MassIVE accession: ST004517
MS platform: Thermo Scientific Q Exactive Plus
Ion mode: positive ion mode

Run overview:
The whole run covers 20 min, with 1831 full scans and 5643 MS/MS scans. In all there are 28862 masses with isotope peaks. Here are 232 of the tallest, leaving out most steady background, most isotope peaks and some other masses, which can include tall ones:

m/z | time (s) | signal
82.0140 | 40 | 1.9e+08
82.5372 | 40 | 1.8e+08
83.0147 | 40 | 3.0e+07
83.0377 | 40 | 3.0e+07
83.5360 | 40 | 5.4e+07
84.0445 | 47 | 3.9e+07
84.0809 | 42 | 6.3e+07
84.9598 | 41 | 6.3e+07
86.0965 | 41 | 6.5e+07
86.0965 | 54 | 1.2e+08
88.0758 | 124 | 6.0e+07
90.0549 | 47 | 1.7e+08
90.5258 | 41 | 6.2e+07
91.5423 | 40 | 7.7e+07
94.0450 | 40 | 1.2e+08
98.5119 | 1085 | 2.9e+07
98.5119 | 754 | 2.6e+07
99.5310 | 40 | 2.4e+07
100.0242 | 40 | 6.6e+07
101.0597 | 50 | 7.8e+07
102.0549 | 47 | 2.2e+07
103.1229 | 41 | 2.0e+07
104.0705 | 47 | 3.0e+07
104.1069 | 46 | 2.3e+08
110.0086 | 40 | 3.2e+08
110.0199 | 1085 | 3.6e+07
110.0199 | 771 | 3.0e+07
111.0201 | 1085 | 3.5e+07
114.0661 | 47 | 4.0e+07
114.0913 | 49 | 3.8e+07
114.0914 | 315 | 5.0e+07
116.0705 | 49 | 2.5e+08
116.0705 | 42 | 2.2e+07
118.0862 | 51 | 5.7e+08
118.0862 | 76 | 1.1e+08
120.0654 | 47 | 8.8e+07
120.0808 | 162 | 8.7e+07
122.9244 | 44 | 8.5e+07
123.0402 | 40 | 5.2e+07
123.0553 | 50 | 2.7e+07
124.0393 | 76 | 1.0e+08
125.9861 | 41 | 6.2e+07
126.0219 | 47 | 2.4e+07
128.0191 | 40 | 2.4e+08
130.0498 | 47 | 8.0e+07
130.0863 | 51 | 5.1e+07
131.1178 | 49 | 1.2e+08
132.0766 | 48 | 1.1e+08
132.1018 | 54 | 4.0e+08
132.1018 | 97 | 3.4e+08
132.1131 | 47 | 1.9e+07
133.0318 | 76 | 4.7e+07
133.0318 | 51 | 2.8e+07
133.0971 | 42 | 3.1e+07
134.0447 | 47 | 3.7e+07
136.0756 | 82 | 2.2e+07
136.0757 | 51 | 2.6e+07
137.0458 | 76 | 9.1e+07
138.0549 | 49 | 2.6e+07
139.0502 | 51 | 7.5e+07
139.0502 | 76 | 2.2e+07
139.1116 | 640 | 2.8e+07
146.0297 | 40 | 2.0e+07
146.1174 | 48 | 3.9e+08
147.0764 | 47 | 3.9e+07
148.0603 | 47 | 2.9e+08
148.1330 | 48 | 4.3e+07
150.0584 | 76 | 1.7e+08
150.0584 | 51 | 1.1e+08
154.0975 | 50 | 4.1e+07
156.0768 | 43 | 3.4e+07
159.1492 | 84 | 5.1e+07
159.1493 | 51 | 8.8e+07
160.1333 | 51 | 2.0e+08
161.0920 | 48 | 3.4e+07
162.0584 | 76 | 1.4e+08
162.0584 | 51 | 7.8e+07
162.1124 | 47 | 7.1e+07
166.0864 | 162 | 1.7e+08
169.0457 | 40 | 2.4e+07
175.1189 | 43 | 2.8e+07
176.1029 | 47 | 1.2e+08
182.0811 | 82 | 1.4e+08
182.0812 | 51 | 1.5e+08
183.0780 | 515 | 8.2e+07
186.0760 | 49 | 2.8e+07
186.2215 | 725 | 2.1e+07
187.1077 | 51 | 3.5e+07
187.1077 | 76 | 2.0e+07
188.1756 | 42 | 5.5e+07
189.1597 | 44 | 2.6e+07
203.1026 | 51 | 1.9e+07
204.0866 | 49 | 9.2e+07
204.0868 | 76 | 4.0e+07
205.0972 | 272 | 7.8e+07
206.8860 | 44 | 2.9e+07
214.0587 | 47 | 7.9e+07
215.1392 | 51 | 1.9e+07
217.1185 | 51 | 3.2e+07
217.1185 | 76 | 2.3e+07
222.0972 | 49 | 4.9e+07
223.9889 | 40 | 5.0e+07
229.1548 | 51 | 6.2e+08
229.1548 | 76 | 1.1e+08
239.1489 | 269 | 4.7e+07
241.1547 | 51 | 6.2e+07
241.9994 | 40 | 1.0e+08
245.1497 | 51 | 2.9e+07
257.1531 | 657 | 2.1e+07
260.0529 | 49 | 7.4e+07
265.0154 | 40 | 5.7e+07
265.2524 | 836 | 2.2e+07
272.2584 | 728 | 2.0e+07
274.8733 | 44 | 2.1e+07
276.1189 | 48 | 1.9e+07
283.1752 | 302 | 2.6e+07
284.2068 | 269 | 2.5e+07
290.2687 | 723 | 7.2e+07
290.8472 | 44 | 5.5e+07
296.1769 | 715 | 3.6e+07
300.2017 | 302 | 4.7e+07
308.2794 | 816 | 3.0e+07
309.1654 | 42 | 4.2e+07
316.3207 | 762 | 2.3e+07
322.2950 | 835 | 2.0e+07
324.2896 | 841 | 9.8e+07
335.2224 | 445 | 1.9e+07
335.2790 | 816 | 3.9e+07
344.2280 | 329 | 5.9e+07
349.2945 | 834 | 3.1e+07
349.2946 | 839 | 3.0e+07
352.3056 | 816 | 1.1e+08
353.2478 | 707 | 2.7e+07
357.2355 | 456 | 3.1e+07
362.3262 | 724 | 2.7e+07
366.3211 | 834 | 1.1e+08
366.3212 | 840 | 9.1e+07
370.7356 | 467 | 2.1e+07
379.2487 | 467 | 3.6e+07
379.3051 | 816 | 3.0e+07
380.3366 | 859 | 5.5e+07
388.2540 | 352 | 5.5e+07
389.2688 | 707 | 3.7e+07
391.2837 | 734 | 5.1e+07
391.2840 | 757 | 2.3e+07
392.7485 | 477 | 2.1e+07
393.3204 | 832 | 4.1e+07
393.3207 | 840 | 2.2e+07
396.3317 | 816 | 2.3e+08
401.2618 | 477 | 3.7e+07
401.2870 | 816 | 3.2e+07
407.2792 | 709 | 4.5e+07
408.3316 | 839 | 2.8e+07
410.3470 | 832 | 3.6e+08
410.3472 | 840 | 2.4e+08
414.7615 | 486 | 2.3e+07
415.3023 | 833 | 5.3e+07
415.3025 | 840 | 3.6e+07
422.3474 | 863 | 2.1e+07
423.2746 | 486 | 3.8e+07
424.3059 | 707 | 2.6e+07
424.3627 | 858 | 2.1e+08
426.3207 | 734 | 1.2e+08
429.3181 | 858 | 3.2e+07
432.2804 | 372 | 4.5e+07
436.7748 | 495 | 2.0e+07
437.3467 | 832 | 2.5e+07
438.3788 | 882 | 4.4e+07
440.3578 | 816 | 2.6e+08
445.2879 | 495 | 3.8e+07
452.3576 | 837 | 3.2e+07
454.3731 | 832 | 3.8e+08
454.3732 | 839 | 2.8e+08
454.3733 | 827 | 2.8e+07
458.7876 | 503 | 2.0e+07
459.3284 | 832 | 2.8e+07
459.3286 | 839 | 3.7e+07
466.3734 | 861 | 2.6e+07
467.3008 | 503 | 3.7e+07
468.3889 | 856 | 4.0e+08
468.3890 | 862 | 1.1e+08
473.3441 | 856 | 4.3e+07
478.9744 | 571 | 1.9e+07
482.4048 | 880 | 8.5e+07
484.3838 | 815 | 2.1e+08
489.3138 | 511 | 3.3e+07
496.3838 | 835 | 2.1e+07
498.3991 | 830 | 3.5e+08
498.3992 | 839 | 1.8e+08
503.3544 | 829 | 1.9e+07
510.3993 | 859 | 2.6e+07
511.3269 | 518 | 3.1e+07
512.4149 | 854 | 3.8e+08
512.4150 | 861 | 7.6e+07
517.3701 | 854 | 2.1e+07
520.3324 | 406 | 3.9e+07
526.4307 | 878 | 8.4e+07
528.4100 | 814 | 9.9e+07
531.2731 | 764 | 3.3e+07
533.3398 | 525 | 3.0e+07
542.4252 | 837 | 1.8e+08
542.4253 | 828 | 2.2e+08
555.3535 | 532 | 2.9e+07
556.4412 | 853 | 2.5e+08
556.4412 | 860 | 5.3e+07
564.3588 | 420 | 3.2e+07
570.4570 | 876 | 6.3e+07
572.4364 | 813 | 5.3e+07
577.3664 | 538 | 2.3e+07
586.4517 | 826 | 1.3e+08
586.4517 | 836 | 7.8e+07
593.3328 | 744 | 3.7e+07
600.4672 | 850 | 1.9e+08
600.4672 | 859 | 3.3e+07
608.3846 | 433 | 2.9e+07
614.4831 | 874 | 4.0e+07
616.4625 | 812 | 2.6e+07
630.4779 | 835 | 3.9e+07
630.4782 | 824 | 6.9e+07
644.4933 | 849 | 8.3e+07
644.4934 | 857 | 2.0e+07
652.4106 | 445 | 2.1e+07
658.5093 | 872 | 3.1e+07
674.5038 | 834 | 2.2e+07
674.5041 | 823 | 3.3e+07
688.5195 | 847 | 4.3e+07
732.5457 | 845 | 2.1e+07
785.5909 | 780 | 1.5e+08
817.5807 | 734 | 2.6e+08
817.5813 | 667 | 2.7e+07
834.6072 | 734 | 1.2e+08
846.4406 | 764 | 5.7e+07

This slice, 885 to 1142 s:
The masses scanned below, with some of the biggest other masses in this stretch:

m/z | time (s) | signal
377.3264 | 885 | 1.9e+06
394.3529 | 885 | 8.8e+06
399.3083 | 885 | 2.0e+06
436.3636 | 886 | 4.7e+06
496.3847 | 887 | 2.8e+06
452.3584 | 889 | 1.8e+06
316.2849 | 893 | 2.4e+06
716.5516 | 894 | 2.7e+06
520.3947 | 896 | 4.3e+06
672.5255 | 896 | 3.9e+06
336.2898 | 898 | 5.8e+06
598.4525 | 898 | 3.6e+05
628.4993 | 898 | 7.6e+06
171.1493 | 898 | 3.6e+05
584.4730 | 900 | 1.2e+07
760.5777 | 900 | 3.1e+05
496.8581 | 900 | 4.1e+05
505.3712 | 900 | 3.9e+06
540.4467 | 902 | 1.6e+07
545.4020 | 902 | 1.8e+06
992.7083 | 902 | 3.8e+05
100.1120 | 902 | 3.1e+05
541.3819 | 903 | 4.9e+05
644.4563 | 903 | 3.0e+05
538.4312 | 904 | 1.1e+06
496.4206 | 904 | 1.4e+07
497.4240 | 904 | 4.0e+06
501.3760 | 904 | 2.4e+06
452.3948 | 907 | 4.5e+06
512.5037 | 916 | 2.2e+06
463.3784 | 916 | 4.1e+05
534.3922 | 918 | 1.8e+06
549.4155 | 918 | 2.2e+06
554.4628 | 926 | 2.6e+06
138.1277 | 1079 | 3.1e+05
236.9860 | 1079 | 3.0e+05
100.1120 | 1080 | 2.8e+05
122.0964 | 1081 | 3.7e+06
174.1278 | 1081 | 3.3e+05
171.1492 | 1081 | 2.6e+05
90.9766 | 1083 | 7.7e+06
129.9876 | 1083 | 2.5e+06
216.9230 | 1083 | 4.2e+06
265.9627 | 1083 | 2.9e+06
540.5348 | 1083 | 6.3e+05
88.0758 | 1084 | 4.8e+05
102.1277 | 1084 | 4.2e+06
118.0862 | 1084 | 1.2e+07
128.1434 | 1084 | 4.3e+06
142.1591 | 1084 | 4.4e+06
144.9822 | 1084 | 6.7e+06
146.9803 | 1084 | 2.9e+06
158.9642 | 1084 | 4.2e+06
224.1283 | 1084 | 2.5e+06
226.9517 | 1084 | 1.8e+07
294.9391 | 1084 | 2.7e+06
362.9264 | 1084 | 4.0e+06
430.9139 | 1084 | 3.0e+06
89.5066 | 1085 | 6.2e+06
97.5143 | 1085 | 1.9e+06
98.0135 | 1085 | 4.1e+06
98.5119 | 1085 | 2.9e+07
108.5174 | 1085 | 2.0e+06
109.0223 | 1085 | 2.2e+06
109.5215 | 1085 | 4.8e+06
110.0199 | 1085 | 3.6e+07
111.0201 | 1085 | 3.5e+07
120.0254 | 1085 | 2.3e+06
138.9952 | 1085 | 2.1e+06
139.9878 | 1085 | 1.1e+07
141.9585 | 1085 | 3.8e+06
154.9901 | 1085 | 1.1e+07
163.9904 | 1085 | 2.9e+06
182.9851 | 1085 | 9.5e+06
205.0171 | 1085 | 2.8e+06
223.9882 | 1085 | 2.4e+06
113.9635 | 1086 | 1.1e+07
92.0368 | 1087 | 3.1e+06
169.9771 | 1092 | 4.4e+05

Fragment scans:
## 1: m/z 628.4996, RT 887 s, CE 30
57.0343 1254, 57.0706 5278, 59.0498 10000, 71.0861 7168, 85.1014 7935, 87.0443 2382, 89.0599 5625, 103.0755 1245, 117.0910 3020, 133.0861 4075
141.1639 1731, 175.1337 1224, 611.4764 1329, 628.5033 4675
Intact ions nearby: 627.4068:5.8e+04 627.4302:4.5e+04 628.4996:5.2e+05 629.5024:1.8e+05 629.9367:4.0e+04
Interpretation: C32H70NO10+; most likely C32H66O10 as [M+NH4]+. No structure assigned. Confidence 0.94. Class: Organooxygen compounds.
Peak formulas, by exact mass: 628.5033 C32H70NO10+ precursor; 175.1337 C9H19O3+; 141.1639 C10H21+; 117.0910 C6H13O2+; 103.0755 C5H11O2+; 89.0599 C4H9O2+; 87.0443 C4H7O2+; 85.1014 C6H13+; 71.0861 C5H11+; 59.0498 C3H7O+; 57.0706 C4H9+; 57.0343 C3H5O+
Candidates for C32H66O10 [M+NH4]+, with the chance of each: CCCCCCCCCCOCC(C)OCC(C)OCC(C)OCC(C)OCCOCCOCCOCCOCCO (in silico) 0.17; something else 0.83

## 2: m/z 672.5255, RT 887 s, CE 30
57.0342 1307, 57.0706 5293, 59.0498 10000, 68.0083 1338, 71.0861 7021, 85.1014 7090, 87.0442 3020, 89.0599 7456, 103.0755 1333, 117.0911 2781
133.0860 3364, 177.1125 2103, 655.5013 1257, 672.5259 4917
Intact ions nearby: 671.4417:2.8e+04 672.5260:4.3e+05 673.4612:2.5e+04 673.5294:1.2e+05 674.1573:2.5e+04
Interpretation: C34H74NO11+; most likely C34H70O11 as [M+NH4]+. No structure assigned. Confidence 0.92. Class: Organooxygen compounds.
Peak formulas, by exact mass: 672.5259 C34H74NO11+ precursor; 655.5013 C34H71O11+ (loss of NH3); 177.1125 C8H17O4+; 117.0911 C6H13O2+; 103.0755 C5H11O2+; 89.0599 C4H9O2+; 87.0442 C4H7O2+; 85.1014 C6H13+; 71.0861 C5H11+; 59.0498 C3H7O+; 57.0706 C4H9+; 57.0342 C3H5O+
Candidates for C34H70O11 [M+NH4]+, with the chance of each: CCCCCCCCCCOCC(C)OCC(C)OCC(C)OCC(C)OCCOCCOCCOCCOCCOCCO (in silico) 0.18; something else 0.82

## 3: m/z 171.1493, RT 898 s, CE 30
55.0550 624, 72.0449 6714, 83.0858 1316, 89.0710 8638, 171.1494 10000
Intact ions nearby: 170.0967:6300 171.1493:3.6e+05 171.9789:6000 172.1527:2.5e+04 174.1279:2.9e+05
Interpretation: C9H19N2O+; most likely C9H18N2O as [M+H]+. No structure assigned. Confidence 0.91.
Peak formulas, by exact mass: 171.1494 C9H19N2O+ precursor; 89.0710 C3H9N2O+ (loss of C6H10); 83.0858 C6H11+ (loss of C3H8N2O); 72.0449 C3H6NO+ (loss of C6H13N); 55.0550 C4H7+ (loss of C5H12N2O)
Candidates for C9H18N2O [M+H]+, with the chance of each: 3-Cyclohexyl-1,1-dimethylurea, CN(C)C(=O)NC1CCCCC1 0.28; something else 0.72

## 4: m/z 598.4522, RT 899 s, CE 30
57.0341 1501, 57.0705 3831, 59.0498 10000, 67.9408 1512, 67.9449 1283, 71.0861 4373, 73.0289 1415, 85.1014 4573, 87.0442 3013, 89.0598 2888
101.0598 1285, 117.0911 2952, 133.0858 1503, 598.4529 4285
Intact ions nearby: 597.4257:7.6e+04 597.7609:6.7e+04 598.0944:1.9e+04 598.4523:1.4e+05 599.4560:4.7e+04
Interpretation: C30H64NO10+; most likely C30H60O10 as [M+NH4]+. No structure assigned. Confidence 0.75. The spectrum may be mixed.
Peak formulas, by exact mass: 598.4529 C30H64NO10+ precursor; 117.0911 C6H13O2+; 101.0598 C5H9O2+; 89.0598 C4H9O2+; 87.0442 C4H7O2+; 85.1014 C6H13+; 73.0289 C3H5O2+; 71.0861 C5H11+; 59.0498 C3H7O+; 57.0705 C4H9+; 57.0341 C3H5O+

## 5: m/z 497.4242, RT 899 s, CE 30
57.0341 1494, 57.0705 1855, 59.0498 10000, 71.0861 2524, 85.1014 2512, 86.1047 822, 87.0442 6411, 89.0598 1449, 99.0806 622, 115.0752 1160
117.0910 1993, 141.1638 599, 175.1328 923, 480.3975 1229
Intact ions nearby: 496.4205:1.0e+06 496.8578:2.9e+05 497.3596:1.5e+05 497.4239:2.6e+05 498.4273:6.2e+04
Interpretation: C26H58NO7+; most likely C26H54O7 as [M+NH4]+. No structure assigned. What was isolated is the M+1 isotope of that ion. Confidence 0.89. The spectrum may be mixed.

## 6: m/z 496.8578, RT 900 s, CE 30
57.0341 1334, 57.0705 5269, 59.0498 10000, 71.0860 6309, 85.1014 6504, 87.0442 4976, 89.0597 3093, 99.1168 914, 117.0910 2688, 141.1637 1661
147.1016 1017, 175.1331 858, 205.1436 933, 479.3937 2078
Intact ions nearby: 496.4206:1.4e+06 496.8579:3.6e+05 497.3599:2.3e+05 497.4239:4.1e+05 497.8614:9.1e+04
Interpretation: Low-mass fragments fit 147.1016 C7H15O3+, 141.1637 C10H21+, 117.0910 C6H13O2+, 99.1168 C7H15+, 89.0597 C4H9O2+, 87.0442 C4H7O2+, 85.1014 C6H13+, 71.0860 C5H11+, 59.0498 C3H7O+, 57.0705 C4H9+, 57.0341 C3H5O+. The spectrum may be mixed.

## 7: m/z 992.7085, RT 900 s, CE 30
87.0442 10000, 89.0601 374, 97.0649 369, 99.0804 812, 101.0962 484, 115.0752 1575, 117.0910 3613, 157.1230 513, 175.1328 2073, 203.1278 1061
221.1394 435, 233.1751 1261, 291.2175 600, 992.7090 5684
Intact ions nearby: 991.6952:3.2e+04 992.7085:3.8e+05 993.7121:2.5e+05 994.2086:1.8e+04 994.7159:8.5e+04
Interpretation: Low-mass fragments fit 157.1230 C9H17O2+, 117.0910 C6H13O2+, 115.0752 C6H11O2+, 99.0804 C6H11O+, 87.0442 C4H7O2+.

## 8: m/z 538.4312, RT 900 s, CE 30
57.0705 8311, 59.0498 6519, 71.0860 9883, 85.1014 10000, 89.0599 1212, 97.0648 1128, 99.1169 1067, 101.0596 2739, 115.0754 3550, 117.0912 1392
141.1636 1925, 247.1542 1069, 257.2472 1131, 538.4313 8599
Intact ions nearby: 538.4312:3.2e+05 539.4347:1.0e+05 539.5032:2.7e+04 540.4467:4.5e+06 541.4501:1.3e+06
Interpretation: C28H60NO8+; most likely C28H56O8 as [M+NH4]+. No structure assigned. Confidence 0.82. Class: Organooxygen compounds.
Peak formulas, by exact mass: 538.4313 C28H60NO8+ precursor; 257.2472 C16H33O2+; 247.1542 C12H23O5+; 141.1636 C10H21+; 117.0912 C6H13O2+; 115.0754 C6H11O2+; 101.0596 C5H9O2+; 99.1169 C7H15+; 97.0648 C6H9O+; 85.1014 C6H13+; 71.0860 C5H11+; 59.0498 C3H7O+; 57.0705 C4H9+

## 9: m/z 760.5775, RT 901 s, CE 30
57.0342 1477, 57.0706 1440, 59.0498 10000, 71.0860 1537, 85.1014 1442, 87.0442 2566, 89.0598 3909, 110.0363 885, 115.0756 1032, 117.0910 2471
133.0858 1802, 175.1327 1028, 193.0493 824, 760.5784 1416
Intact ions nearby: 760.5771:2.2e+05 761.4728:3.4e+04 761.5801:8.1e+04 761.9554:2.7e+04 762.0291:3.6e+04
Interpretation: C38H82NO13+; most likely C38H78O13 as [M+NH4]+. No structure assigned. Confidence 0.91. Class: Organooxygen compounds.
Peak formulas, by exact mass: 760.5784 C38H82NO13+ precursor; 193.0493 C10H9O4+; 175.1327 C9H19O3+; 117.0910 C6H13O2+; 115.0756 C6H11O2+; 89.0598 C4H9O2+; 87.0442 C4H7O2+; 85.1014 C6H13+; 71.0860 C5H11+; 59.0498 C3H7O+; 57.0706 C4H9+; 57.0342 C3H5O+
Candidates for C38H78O13 [M+NH4]+, with the chance of each: CCCCCCCCCCOCC(C)OCC(C)OCC(C)OCC(C)OCCOCCOCCOCCOCCOCCOCCOCCO (in silico) 0.21; something else 0.79

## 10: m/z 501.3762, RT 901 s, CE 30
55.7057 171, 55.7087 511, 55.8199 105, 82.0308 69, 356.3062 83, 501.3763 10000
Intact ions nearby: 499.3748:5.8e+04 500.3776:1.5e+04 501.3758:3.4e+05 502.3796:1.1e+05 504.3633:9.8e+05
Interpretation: The ion is C26H54NaO7+. This ion alone may not settle the call.

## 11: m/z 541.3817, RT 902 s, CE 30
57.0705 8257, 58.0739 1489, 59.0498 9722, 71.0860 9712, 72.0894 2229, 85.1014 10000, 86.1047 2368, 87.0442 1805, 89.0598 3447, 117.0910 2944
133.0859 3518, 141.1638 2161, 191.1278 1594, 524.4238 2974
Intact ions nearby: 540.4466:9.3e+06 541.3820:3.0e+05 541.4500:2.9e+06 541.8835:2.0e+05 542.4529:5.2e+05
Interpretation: Low-mass fragments fit 141.1638 C10H21+, 117.0910 C6H13O2+, 89.0598 C4H9O2+, 87.0442 C4H7O2+, 85.1014 C6H13+, 71.0860 C5H11+, 59.0498 C3H7O+, 57.0705 C4H9+. The spectrum may be mixed.

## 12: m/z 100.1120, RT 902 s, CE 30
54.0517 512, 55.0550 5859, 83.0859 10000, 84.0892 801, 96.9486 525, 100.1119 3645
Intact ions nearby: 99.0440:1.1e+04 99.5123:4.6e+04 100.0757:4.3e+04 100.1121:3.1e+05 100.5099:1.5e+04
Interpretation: The ion is C6H14N+. Confidence 1.00.
Peak formulas, by exact mass: 100.1119 C6H14N+ precursor; 83.0859 C6H11+ (loss of NH3); 55.0550 C4H7+ (loss of C2H7N)

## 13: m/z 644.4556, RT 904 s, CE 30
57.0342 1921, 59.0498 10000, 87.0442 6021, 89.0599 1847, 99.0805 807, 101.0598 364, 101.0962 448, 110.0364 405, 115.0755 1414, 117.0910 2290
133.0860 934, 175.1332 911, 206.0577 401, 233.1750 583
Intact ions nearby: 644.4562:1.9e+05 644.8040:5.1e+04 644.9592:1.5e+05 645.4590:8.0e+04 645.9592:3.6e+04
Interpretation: C31H66NO12+; most likely C31H62O12 as [M+NH4]+. No structure assigned. Confidence 0.76. The spectrum may be mixed.
Peak formulas, by exact mass: 233.1750 C12H25O4+; 175.1332 C9H19O3+; 117.0910 C6H13O2+; 115.0755 C6H11O2+; 101.0962 C6H13O+; 99.0805 C6H11O+; 89.0599 C4H9O2+; 87.0442 C4H7O2+; 59.0498 C3H7O+; 57.0342 C3H5O+

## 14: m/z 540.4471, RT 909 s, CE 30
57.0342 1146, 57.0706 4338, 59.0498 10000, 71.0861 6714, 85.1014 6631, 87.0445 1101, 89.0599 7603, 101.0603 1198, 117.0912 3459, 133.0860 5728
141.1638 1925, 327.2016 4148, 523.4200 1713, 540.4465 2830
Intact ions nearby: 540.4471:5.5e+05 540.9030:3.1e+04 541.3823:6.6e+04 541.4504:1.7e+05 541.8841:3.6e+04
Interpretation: C28H62NO8+; most likely C28H58O8 as [M+NH4]+. No structure assigned. Confidence 0.95. Class: Organooxygen compounds.
Peak formulas, by exact mass: 540.4465 C28H62NO8+ precursor; 523.4200 C28H59O8+ (loss of NH3); 327.2016 C14H31O8+; 141.1638 C10H21+; 117.0912 C6H13O2+; 101.0603 C5H9O2+; 87.0445 C4H7O2+; 85.1014 C6H13+; 71.0861 C5H11+; 59.0498 C3H7O+; 57.0706 C4H9+; 57.0342 C3H5O+
Candidates for C28H58O8 [M+NH4]+, with the chance of each: CCCCCCCCCCOCC(C)OCC(C)OCC(C)OCC(C)OCCOCCOCCO (in silico) 0.22; something else 0.78

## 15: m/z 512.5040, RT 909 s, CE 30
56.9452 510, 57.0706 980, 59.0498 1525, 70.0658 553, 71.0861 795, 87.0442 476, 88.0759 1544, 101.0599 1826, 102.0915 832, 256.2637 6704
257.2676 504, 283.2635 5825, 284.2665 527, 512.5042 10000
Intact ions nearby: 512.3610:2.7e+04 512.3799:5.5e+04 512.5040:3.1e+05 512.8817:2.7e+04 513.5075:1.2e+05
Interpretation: The ion is C32H66NO3+. Confidence 0.99.
Peak formulas, by exact mass: 512.5042 C32H66NO3+ precursor; 283.2635 C18H35O2+; 256.2637 C16H34NO+; 102.0915 C5H12NO+; 101.0599 C5H9O2+; 88.0759 C4H10NO+; 87.0442 C4H7O2+; 71.0861 C5H11+; 70.0658 C4H8N+; 59.0498 C3H7O+; 57.0706 C4H9+

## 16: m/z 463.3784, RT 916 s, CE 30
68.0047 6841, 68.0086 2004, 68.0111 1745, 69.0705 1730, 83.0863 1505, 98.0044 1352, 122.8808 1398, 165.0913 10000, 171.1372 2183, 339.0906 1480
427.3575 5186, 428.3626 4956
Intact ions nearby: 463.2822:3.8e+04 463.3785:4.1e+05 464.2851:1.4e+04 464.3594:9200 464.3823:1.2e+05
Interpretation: Best ion formula, uncertain: C29H51O4+. Confidence 0.80.
Peak formulas, by exact mass: 427.3575 C29H47O2+ (loss of 2 H2O); 171.1372 C10H19O2+; 165.0913 C10H13O2+; 83.0863 C6H11+; 69.0705 C5H9+

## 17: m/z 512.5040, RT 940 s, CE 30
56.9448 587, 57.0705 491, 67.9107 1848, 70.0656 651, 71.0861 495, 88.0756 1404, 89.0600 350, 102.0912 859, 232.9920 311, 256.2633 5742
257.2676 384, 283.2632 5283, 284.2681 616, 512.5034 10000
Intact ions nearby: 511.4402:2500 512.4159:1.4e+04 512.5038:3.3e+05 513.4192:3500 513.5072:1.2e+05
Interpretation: The ion is C32H66NO3+. Confidence 0.99.
Peak formulas, by exact mass: 512.5034 C32H66NO3+ precursor; 283.2632 C18H35O2+; 256.2633 C16H34NO+; 102.0912 C5H12NO+; 88.0756 C4H10NO+; 71.0861 C5H11+; 70.0656 C4H8N+; 57.0705 C4H9+

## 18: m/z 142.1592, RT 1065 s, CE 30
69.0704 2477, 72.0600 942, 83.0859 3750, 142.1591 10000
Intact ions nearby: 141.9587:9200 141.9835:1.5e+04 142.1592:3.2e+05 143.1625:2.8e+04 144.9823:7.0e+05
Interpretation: The ion is C9H20N+. Confidence 0.98.
Peak formulas, by exact mass: 142.1591 C9H20N+ precursor; 83.0859 C6H11+ (loss of C3H9N); 69.0704 C5H9+ (loss of C4H11N)

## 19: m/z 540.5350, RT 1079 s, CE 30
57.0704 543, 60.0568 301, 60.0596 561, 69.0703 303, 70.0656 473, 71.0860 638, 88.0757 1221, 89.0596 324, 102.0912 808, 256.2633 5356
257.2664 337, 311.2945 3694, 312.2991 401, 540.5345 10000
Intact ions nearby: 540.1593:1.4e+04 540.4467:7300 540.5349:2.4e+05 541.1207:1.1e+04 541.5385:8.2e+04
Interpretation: The ion is C34H70NO3+. Confidence 0.98.
Peak formulas, by exact mass: 540.5345 C34H70NO3+ precursor; 311.2945 C20H39O2+; 256.2633 C16H34NO+; 102.0912 C5H12NO+; 88.0757 C4H10NO+; 71.0860 C5H11+; 70.0656 C4H8N+; 69.0703 C5H9+; 57.0704 C4H9+
Candidates for C34H69NO3 [M+H]+, with the chance of each: 2-[dodecyl(2-hydroxyethyl)amino]ethyl octadecanoate, CCCCCCCCCCCCCCCCCC(=O)OCCN(CCO)CCCCCCCCCCCC 0.14; something else 0.86

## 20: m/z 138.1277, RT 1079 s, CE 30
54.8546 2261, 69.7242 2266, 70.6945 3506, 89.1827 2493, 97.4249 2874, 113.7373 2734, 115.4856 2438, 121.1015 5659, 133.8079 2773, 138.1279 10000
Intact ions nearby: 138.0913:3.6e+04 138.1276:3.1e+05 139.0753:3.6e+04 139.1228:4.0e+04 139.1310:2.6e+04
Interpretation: The ion is C9H16N+. A better scan would help confirm this. Some main peaks are unassigned, so the spectrum may be mixed.

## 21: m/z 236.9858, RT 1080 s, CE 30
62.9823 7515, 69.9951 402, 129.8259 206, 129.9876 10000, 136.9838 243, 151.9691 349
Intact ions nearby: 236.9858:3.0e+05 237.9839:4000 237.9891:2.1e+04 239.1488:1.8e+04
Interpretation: Reads as inorganic or metal-containing ion. Confidence 0.80.

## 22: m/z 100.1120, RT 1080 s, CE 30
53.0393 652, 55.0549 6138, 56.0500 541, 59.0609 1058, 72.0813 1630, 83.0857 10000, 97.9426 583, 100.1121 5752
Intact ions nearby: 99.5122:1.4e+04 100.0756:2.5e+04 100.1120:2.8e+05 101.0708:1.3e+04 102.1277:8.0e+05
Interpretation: C6H14N+; most likely C6H13N as [M+H]+. No structure assigned. Confidence 0.87. Class: Organonitrogen compounds.
Peak formulas, by exact mass: 100.1121 C6H14N+ precursor; 83.0857 C6H11+ (loss of NH3); 72.0813 C4H10N+ (loss of C2H4); 56.0500 C3H6N+ (loss of C3H8); 55.0549 C4H7+ (loss of C2H7N); 53.0393 C4H5+
Candidates for C6H13N [M+H]+, with the chance of each: Cyclohexylamine, NC1CCCCC1 0.12; 2,2,3,3-tetramethylaziridine, CC1(C)NC1(C)C 0.04; something else 0.84

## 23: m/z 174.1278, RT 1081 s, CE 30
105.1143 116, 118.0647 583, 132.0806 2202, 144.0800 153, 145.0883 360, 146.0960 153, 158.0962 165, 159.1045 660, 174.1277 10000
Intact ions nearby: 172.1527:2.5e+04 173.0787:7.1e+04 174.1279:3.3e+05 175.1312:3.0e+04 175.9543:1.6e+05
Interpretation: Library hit: 2,2,4-Trimethyl-1,2-dihydroquinoline; C12H15N; [M+H]+; C1(C)=CC(C)(C)Nc2ccccc21. Class: Organoheterocyclic compounds / Quinolines and derivatives.
Peak formulas, by exact mass: 174.1277 C12H16N+ precursor; 159.1045 C11H13N+•; 158.0962 C11H12N+ (loss of CH4); 145.0883 C10H11N+•; 144.0800 C10H10N+ (loss of C2H6); 132.0806 C9H10N+ (loss of C3H6); 118.0647 C8H8N+ (loss of C4H8)

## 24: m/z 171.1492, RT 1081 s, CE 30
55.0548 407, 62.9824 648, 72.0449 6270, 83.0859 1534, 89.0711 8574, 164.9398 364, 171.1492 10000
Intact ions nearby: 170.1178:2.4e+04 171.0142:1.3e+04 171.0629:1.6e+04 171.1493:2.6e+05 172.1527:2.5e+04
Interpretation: C9H19N2O+; most likely C9H18N2O as [M+H]+. No structure assigned. Confidence 0.90.
Peak formulas, by exact mass: 171.1492 C9H19N2O+ precursor; 89.0711 C3H9N2O+ (loss of C6H10); 83.0859 C6H11+ (loss of C3H8N2O); 72.0449 C3H6NO+ (loss of C6H13N); 55.0548 C4H7+ (loss of C5H12N2O)
Candidates for C9H18N2O [M+H]+, with the chance of each: 3-Cyclohexyl-1,1-dimethylurea, CN(C)C(=O)NC1CCCCC1 0.28; something else 0.72

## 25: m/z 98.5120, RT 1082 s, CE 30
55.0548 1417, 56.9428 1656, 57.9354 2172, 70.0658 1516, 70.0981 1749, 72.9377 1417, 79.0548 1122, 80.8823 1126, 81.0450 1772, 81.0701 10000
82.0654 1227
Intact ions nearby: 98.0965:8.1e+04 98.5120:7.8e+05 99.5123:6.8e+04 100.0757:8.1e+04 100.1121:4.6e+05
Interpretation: Not annotated.

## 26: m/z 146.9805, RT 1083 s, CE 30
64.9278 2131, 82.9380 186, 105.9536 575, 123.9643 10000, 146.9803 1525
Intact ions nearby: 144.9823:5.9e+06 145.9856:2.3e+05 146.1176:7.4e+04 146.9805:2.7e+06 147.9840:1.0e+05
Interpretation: Probably not a sample metabolite as such: magnesium adduct ion, MgC2H4N2O2Cl+. Confidence 0.69.

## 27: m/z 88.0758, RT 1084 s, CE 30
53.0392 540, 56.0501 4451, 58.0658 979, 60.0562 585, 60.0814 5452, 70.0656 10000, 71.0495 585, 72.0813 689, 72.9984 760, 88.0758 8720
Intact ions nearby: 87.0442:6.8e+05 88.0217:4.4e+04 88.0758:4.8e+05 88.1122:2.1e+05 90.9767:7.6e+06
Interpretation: C4H10NO+; most likely C4H9NO as [M+H]+. No structure assigned. Confidence 0.97.
Peak formulas, by exact mass: 88.0758 C4H10NO+ precursor; 71.0495 C4H7O+ (loss of NH3); 70.0656 C4H8N+ (loss of H2O); 60.0814 C3H10N+ (loss of CO); 58.0658 C3H8N+ (loss of CH2O); 56.0501 C3H6N+ (loss of CH4O); 53.0392 C4H5+ (loss of H2O + NH3)
Candidates for C4H9NO [M+H]+, with the chance of each: 2-(1-Aziridinyl)ethanol, OCCN1CC1 0.19; butanal oxime, CCCC=NO 0.03; N-propylformamide, CCCNC=O 0.03; something else 0.75

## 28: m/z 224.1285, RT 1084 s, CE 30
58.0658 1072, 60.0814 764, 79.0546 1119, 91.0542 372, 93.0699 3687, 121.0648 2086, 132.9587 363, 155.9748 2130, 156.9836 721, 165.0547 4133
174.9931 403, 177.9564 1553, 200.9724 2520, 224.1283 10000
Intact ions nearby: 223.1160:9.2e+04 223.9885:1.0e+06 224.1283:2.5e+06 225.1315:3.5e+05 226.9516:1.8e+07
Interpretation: The ion is C12H18NO3+. Confidence 1.00.
Peak formulas, by exact mass: 224.1283 C12H18NO3+ precursor; 165.0547 C9H9O3+ (loss of C3H9N); 121.0648 C8H9O+ (loss of C4H9NO2); 93.0699 C7H9+ (loss of C5H9NO3); 91.0542 C7H7+ (loss of C5H11NO3); 79.0546 C6H7+ (loss of C6H11NO3); 60.0814 C3H10N+ (loss of C9H8O3); 58.0658 C3H8N+ (loss of C9H10O3)

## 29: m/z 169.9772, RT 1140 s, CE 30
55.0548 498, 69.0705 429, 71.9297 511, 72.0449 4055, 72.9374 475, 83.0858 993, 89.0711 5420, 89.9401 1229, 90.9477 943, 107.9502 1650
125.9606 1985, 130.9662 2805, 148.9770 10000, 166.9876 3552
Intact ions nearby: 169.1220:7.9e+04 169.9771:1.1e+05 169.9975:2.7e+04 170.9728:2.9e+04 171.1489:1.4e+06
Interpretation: Reads as inorganic or metal-containing ion. Confidence 0.80.

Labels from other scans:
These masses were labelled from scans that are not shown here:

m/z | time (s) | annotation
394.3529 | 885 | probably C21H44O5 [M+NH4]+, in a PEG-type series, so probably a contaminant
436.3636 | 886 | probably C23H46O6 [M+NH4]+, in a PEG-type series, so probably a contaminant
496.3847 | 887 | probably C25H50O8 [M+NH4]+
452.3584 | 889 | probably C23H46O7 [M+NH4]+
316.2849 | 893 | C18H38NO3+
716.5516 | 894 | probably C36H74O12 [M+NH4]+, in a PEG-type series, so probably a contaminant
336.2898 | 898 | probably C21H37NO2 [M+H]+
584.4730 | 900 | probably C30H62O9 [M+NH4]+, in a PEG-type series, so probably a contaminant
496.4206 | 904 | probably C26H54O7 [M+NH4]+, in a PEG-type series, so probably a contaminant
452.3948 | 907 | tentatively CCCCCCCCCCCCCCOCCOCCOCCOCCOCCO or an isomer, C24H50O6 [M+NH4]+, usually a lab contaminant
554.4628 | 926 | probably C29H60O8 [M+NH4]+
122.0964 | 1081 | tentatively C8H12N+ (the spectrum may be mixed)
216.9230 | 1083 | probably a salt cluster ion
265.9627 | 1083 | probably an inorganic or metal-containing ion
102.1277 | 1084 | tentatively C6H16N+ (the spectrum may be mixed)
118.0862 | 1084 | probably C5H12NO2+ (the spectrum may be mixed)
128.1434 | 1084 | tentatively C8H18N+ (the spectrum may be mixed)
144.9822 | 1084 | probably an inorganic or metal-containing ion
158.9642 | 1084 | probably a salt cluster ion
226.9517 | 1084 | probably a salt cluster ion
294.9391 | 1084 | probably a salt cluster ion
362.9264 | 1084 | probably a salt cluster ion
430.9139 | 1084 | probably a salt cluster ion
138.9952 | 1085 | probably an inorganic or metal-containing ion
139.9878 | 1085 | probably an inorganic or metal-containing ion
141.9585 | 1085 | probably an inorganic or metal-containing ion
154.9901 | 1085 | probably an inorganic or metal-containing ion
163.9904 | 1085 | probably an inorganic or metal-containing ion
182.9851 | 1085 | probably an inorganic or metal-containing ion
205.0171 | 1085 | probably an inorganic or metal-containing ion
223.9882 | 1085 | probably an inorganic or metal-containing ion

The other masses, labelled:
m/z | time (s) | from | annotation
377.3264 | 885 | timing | probably [M+H]+ of the molecule that gives 394.3529 (C21H44O5), in a PEG-type series, so probably a contaminant
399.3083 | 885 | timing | probably [M+Na]+ of the molecule that gives 394.3529 (C21H44O5), in a PEG-type series, so probably a contaminant
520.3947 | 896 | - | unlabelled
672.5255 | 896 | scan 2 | probably C34H70O11 [M+NH4]+, in a PEG-type series, so probably a contaminant
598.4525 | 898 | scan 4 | probably C30H60O10 [M+NH4]+ (the spectrum may be mixed)
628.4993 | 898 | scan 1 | probably C32H66O10 [M+NH4]+, in a PEG-type series, so probably a contaminant
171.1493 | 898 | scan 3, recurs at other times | probably C9H18N2O [M+H]+ (perhaps background, or a peak's tail)
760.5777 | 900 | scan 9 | probably C38H78O13 [M+NH4]+
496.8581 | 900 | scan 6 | unlabelled
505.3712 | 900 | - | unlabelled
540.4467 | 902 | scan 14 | probably C28H58O8 [M+NH4]+, in a PEG-type series, so probably a contaminant
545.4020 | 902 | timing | probably [M+Na]+ of the molecule that gives 540.4467 (C28H58O8), in a PEG-type series, so probably a contaminant
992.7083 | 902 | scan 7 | unlabelled
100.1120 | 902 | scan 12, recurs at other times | C6H14N+ (perhaps background, or a peak's tail)
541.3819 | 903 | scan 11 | unlabelled
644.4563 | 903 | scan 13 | probably C31H62O12 [M+NH4]+ (the spectrum may be mixed)
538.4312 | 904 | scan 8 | probably C28H56O8 [M+NH4]+
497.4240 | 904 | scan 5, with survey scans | probably an isotope peak of 496.4206
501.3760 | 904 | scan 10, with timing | probably [M+Na]+ of the molecule that gives 496.4206 (C26H54O7), in a PEG-type series, so probably a contaminant
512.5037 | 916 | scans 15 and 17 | C32H66NO3+
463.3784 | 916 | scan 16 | tentatively C29H51O4+
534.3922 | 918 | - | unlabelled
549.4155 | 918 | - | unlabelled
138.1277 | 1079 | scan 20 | probably C9H16N+ (the spectrum may be mixed)
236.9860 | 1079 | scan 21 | probably an inorganic or metal-containing ion
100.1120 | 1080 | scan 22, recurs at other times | probably C6H13N [M+H]+ (perhaps background, or a peak's tail)
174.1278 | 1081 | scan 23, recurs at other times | putatively 2,2,4-Trimethyl-1,2-dihydroquinoline, C12H15N [M+H]+, usually a lab contaminant (perhaps background, or a peak's tail)
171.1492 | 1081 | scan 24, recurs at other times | probably C9H18N2O [M+H]+ (perhaps background, or a peak's tail)
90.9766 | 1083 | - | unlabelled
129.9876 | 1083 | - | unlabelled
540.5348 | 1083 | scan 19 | C34H70NO3+
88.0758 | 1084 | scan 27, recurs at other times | probably C4H9NO [M+H]+ (perhaps background, or a peak's tail)
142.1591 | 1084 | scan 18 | C9H20N+
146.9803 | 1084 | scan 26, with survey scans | probably an isotope peak of 144.9822
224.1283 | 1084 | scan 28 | C12H18NO3+
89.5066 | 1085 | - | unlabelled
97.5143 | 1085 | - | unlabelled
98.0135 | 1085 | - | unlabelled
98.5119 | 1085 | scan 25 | unlabelled
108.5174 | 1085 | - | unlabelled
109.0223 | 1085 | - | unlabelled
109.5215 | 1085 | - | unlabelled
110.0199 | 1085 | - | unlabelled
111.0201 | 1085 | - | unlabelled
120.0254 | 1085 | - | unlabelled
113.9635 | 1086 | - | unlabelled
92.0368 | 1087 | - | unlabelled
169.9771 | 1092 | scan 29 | probably an inorganic or metal-containing ion

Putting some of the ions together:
- At 885 s, 3 masses probably come from one molecule, C21H44O5, in a PEG-type series, so probably a contaminant: 394.3529 [M+NH4]+, 377.3264 [M+H]+ and 399.3083 [M+Na]+.
- At 902 s, 2 masses probably come from one molecule, C28H58O8, in a PEG-type series, so probably a contaminant: 540.4467 [M+NH4]+ and 545.4020 [M+Na]+.
- At 904 s, 2 masses probably come from one molecule, C26H54O7, in a PEG-type series, so probably a contaminant: 496.4206 [M+NH4]+ and 501.3760 [M+Na]+.